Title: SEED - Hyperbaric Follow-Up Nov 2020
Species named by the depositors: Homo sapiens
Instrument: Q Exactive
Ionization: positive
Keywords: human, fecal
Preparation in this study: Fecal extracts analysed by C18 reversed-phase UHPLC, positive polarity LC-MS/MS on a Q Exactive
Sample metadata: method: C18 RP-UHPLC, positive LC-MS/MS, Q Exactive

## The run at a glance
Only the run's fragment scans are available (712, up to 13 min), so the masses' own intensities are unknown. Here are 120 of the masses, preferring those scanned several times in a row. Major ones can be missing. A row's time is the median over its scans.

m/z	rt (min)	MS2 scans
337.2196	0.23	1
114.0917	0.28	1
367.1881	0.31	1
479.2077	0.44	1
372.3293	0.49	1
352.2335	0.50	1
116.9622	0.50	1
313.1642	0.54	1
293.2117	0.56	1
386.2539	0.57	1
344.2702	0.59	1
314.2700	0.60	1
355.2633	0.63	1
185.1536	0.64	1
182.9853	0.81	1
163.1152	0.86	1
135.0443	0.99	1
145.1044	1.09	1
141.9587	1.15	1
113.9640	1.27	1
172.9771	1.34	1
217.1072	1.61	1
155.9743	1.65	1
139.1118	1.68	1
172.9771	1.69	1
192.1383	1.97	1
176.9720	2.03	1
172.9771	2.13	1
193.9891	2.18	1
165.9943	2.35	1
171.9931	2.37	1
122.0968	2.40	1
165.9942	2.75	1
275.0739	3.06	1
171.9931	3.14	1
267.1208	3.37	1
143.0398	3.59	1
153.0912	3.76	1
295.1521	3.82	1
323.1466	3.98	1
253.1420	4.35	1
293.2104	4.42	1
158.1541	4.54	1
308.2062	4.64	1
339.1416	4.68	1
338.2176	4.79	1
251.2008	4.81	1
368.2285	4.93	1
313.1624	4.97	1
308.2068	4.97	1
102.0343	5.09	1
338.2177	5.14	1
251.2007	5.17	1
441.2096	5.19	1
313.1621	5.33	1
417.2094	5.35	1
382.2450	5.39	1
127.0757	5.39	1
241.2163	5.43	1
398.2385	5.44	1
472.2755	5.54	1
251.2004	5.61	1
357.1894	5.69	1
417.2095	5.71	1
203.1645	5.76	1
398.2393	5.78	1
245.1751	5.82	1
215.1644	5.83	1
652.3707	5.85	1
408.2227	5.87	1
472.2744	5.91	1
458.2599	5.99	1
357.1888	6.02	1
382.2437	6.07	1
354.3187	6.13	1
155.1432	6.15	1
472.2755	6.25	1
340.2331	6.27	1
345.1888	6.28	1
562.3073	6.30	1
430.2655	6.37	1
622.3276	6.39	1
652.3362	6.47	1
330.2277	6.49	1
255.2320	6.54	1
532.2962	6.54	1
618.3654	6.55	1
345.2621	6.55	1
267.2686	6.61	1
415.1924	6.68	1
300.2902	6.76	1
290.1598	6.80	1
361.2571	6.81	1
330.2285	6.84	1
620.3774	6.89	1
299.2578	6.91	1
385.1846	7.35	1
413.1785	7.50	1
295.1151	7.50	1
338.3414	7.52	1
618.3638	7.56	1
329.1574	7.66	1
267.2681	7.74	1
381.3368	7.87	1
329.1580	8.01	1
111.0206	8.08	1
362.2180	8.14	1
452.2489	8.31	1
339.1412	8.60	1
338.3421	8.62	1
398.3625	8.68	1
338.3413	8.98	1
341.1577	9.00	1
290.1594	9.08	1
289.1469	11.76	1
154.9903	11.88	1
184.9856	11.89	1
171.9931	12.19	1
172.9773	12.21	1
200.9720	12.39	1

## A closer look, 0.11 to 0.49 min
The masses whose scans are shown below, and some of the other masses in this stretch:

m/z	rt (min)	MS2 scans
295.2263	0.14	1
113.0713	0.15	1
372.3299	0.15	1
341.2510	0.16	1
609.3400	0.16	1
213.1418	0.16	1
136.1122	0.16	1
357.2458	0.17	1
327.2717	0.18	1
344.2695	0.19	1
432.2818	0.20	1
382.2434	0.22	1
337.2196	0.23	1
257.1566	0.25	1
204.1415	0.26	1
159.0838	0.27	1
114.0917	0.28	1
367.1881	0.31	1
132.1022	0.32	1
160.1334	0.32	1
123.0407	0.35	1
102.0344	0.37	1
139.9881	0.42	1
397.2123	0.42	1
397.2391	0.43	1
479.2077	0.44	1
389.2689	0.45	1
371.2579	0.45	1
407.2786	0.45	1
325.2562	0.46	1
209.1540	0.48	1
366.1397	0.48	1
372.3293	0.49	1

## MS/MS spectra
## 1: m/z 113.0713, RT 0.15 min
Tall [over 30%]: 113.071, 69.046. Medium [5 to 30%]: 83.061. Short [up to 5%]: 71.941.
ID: Best ion formula, uncertain: C5H9N2O+. Confidence 0.81.
Ranked candidates for C5H8N2O [M+H]+: OCCn1ccnc1 0.26 | morpholine-4-carbonitrile, N#CN1CCOCC1 0.03 | N-isocyano-N-methyloxetan-3-amine, [C-]#[N+]N(C)C1COC1 0.03 | something else 0.68

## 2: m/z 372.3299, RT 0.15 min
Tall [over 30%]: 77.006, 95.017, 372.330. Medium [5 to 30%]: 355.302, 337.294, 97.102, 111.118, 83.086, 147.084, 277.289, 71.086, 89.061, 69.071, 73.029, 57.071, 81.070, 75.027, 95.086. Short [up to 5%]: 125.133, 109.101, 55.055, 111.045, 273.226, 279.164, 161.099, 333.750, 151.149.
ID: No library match. No confident formula. Neutral losses: H2O + NH3 to 337.294. Fragments with one fitting formula: 111.118 C8H15+, 97.102 C7H13+, 89.061 C4H9O2+, 83.086 C6H11+, 71.086 C5H11+.

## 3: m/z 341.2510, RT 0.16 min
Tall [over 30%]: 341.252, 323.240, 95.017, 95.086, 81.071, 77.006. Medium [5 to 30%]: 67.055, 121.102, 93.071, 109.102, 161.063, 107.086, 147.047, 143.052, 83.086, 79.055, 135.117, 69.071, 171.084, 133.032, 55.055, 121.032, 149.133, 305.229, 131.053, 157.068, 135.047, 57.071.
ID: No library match. No confident formula. Fragments with one fitting formula: 121.102 C9H13+, 95.086 C7H11+, 93.071 C7H9+, 81.071 C6H9+, 67.055 C5H7+.

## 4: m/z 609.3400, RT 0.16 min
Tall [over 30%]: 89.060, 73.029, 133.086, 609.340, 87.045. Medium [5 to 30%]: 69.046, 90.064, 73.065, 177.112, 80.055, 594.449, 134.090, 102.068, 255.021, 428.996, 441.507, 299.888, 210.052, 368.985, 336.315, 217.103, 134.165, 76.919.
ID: Likely Cc1cc(CCC(=O)OCCOCCOCCOC(=O)CCc2cc(C)c(O)c(C(C)(C)C)c2)cc(C(C)(C)C)c1O (C34H50O8, [M+Na]+). Confidence 0.79. Class: Benzene and substituted derivatives. Another ion of the same compound would help confirm this.

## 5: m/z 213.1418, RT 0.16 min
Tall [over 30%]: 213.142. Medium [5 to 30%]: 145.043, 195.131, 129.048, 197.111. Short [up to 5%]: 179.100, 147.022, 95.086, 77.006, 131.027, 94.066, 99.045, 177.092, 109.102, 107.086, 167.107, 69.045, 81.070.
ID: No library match. No confident formula. Neutral losses: H2O to 195.131. Fragments with one fitting formula: 109.102 C8H13+, 107.086 C8H11+, 95.086 C7H11+, 94.066 C6H8N+.

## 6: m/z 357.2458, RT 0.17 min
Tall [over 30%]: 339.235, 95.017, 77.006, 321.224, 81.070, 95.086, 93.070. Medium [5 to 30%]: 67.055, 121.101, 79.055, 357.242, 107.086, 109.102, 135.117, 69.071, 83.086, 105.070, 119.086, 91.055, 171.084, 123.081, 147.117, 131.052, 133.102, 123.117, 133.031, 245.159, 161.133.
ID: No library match. Formula candidates: C20H37O3S+ 0.63. Neutral losses: H2O to 339.235. Fragments with one fitting formula: 121.101 C9H13+, 95.086 C7H11+, 93.070 C7H9+, 81.070 C6H9+, 67.055 C5H7+.

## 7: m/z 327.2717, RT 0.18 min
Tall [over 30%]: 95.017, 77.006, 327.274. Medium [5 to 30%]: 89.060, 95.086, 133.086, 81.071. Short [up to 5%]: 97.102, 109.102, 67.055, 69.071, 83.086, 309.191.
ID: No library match. No confident formula. Fragments with one fitting formula: 95.086 C7H11+, 89.060 C4H9O2+, 81.071 C6H9+.

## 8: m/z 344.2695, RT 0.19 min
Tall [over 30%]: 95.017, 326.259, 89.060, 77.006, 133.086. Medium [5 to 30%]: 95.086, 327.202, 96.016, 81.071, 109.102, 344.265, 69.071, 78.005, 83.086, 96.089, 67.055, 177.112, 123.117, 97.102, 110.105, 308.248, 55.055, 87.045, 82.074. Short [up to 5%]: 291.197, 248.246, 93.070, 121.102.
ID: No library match. No confident formula. Neutral losses: H2O to 326.259. Fragments with one fitting formula: 133.086 C6H13O3+, 109.102 C8H13+, 95.086 C7H11+, 89.060 C4H9O2+, 81.071 C6H9+. Commonly read as 133.086 (polyethylene glycol unit), 89.060 (polyethylene glycol unit), though other structures fit.

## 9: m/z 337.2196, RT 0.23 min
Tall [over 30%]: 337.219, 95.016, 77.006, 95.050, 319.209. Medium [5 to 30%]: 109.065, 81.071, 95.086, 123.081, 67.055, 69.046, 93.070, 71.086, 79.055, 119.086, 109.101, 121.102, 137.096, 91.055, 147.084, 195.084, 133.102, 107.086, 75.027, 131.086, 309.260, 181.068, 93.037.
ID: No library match. Formula candidates: C20H33O2S+ 0.58. Fragments with one fitting formula: 123.081 C8H11O+, 109.065 C7H9O+, 95.086 C7H11+, 95.050 C6H7O+, 81.071 C6H9+.

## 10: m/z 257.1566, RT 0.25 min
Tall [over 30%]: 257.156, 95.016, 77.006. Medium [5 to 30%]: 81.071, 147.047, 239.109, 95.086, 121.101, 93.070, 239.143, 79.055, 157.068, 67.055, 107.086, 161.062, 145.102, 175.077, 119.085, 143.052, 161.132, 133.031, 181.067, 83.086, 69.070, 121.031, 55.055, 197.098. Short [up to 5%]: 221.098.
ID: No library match. Formula candidates: C14H25O2S+ 0.83. Fragments with one fitting formula: 121.101 C9H13+, 95.086 C7H11+, 93.070 C7H9+, 81.071 C6H9+, 79.055 C6H7+.

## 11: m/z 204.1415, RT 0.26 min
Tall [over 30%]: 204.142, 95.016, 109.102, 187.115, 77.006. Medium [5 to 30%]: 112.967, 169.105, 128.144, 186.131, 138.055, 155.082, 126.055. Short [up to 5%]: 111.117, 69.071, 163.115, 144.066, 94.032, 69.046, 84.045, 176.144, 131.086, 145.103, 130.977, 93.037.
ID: Fragments: 187.115 C10H19OS+, 109.102 C8H13+. Best ion formula, uncertain: C10H22NOS+. Confidence 0.70.

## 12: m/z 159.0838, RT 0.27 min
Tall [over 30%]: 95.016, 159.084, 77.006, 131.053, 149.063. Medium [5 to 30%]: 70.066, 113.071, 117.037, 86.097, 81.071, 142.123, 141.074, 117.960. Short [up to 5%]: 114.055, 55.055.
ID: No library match. No confident formula. Neutral losses: C2H4 to 131.053, C3H6 to 117.037. Fragments with one fitting formula: 86.097 C5H12N+, 81.071 C6H9+.

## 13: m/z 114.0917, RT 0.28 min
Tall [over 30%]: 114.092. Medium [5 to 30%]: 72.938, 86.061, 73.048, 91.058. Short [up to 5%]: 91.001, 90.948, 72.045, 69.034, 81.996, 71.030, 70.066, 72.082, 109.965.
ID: Best ion formula, uncertain: C6H12NO+. The call may need more than this one scan.

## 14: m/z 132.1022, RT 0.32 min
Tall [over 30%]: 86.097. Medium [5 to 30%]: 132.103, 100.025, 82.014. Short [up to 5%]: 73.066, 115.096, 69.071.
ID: [M+H]+ of C6H13NO2; a weak lead is Isoleucine, CCC(C)C(N)C(=O)O or something close to it. Confidence 0.51. Class: Carboxylic acids and derivatives.

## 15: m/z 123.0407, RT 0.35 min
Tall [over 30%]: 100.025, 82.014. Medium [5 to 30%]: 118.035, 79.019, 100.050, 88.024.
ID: Reads as magnesium adduct ion (MgC4H7N2O+). Confidence 0.92.

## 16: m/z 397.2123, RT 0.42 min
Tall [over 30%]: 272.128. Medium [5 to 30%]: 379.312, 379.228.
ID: Likely formula C23H28N2O4 ([M+H]+, ion C23H29N2O4+). Confidence 0.75.

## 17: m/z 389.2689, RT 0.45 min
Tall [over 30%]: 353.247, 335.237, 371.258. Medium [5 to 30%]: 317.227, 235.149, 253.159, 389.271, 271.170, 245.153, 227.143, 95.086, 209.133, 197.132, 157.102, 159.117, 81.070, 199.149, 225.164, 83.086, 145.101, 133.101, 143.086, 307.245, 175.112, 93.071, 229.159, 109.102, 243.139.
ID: Fragments: 371.258 C24H35O3+, 353.247 C24H33O2+, 335.237 C24H31O+, 317.227 C24H29+, 271.170 C18H23O2+, 227.143 C16H19O+. The ion is C24H37O4+. Confidence 1.00.

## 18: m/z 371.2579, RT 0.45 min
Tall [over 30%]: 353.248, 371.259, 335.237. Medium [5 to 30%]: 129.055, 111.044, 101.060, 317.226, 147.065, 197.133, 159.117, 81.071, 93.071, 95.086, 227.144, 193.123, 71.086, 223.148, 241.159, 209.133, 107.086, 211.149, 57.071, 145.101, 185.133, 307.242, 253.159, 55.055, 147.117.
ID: The ion is C24H35O3+. Confidence 0.99. Class: Steroids and steroid derivatives.

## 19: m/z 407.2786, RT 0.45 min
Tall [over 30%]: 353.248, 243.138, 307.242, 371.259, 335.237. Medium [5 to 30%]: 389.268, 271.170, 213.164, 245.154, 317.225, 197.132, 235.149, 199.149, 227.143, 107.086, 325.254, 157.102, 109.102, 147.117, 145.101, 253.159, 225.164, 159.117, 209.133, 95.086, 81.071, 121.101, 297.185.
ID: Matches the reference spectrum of 3-alpha-7-beta-12-keto. Formula C24H38O5, ion [M+H]+, structure O=C1CC2C(C(O)CC3CC(O)CCC32C)C2CCC(C(C)CCC(=O)O)C12C.

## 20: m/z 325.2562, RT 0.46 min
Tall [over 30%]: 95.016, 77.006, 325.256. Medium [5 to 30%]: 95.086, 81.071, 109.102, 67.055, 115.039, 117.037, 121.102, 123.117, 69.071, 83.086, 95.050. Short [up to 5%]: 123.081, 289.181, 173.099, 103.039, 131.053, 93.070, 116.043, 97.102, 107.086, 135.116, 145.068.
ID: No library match. No confident formula. Fragments with one fitting formula: 115.039 C5H7O3+, 109.102 C8H13+, 95.086 C7H11+, 81.071 C6H9+, 67.055 C5H7+.

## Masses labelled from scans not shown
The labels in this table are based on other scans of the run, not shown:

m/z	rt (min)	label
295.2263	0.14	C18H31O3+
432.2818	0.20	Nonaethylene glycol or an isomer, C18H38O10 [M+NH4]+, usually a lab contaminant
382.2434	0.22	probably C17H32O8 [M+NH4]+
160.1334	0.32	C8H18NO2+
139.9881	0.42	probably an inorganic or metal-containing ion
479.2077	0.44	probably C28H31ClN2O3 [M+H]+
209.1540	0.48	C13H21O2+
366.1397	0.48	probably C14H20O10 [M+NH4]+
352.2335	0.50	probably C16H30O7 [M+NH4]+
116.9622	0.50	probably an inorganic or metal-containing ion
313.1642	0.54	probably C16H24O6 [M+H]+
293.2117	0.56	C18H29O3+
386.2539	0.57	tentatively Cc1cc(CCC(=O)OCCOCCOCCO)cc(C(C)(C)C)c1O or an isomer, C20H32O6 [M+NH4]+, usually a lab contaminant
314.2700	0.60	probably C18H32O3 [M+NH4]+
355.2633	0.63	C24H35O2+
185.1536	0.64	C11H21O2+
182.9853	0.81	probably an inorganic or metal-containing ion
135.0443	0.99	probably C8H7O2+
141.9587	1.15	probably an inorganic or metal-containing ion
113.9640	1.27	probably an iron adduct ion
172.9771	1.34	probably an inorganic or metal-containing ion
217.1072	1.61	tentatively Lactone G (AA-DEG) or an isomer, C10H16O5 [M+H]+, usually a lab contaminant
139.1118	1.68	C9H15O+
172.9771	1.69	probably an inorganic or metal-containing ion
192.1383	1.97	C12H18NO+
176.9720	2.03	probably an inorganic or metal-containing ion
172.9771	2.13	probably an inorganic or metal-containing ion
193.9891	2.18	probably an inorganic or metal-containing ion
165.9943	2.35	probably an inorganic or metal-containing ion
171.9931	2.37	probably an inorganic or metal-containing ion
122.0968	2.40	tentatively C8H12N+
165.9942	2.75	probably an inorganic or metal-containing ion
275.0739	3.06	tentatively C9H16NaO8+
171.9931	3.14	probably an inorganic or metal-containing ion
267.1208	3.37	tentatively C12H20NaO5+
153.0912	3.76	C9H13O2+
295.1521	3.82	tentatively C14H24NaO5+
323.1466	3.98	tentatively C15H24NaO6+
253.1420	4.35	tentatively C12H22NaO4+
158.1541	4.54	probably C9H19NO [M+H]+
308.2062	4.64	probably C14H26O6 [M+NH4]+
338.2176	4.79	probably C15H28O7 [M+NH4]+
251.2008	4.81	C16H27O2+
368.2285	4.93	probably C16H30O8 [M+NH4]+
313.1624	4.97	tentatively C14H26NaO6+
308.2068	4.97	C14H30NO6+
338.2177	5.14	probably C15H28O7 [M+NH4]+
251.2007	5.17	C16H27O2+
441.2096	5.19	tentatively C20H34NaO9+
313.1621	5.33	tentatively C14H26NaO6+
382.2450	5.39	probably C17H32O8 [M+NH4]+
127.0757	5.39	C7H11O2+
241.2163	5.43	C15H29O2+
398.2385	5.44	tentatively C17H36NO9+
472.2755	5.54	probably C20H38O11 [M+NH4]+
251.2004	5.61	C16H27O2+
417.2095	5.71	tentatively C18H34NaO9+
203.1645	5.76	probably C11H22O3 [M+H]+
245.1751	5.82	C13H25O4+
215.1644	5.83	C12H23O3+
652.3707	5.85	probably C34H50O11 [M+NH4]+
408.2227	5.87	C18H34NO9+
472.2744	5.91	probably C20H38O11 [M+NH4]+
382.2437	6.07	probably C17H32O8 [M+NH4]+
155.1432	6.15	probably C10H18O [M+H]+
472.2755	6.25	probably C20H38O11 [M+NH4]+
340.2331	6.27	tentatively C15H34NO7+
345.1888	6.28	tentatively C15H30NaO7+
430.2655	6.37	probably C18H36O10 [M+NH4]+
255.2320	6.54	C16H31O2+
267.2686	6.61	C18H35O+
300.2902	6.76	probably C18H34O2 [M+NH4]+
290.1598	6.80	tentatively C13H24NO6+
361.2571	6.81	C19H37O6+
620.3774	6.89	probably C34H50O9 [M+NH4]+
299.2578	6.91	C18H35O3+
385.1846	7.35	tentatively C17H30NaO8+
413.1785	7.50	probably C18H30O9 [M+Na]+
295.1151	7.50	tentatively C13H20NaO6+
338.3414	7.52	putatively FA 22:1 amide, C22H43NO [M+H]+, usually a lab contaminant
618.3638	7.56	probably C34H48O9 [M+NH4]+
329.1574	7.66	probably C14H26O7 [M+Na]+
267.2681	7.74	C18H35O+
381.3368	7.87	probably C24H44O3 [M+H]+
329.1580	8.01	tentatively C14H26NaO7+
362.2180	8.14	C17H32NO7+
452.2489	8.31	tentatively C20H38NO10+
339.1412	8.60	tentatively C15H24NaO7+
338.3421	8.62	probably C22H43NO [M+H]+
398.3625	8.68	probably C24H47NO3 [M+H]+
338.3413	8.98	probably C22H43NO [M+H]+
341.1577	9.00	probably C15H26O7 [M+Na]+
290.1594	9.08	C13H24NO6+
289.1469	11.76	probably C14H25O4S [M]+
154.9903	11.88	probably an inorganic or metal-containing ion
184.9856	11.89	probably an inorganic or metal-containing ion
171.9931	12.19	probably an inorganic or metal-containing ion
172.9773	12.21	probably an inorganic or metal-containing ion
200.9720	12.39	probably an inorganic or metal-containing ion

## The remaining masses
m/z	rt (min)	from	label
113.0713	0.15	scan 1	tentatively C5H9N2O+
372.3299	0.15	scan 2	unknown
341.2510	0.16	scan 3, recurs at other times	unknown (perhaps background, or a peak's tail)
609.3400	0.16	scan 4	likely Cc1cc(CCC(=O)OCCOCCOCCOC(=O)CCc2cc(C)c(O)c(C(C)(C)C)c2)cc(C(C)(C)C)c1O, C34H50O8 [M+Na]+, usually a lab contaminant
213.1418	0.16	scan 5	unknown
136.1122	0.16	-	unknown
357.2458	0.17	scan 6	unknown
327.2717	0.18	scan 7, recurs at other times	unknown (perhaps background, or a peak's tail)
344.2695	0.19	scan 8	unknown
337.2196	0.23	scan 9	unknown
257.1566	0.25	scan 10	unknown
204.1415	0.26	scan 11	tentatively C10H22NOS+
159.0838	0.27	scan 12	unknown
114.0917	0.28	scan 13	tentatively C6H12NO+
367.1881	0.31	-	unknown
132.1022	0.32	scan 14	tentatively Isoleucine or an isomer, C6H13NO2 [M+H]+
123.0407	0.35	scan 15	probably a magnesium adduct ion
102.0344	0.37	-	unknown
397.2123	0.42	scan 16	probably C23H28N2O4 [M+H]+
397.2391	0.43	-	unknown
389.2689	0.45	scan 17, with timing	probably [M+H-H2O]+ of the molecule that gives 407.2786 (putatively 3-alpha-7-beta-12-keto)
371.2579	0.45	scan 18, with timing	probably [M+H-2H2O]+ of the molecule that gives 407.2786 (putatively 3-alpha-7-beta-12-keto)
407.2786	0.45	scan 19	putatively 3-alpha-7-beta-12-keto, C24H38O5 [M+H]+
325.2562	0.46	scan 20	unknown
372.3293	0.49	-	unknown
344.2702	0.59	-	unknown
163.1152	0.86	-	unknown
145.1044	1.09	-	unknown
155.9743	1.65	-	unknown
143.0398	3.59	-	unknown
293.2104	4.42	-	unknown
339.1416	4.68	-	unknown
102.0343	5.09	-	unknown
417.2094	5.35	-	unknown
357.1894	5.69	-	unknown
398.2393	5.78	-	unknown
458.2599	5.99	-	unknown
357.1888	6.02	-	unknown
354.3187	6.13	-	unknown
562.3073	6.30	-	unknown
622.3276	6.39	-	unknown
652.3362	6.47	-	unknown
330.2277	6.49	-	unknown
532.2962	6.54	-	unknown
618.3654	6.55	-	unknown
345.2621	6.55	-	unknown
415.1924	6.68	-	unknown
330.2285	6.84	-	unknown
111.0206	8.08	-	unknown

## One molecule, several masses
- At 0.45 min, 3 masses probably come from one molecule, putatively 3-alpha-7-beta-12-keto (C24H38O5): 407.2786 [M+H]+, 389.2689 [M+H-H2O]+ and 371.2579 [M+H-2H2O]+.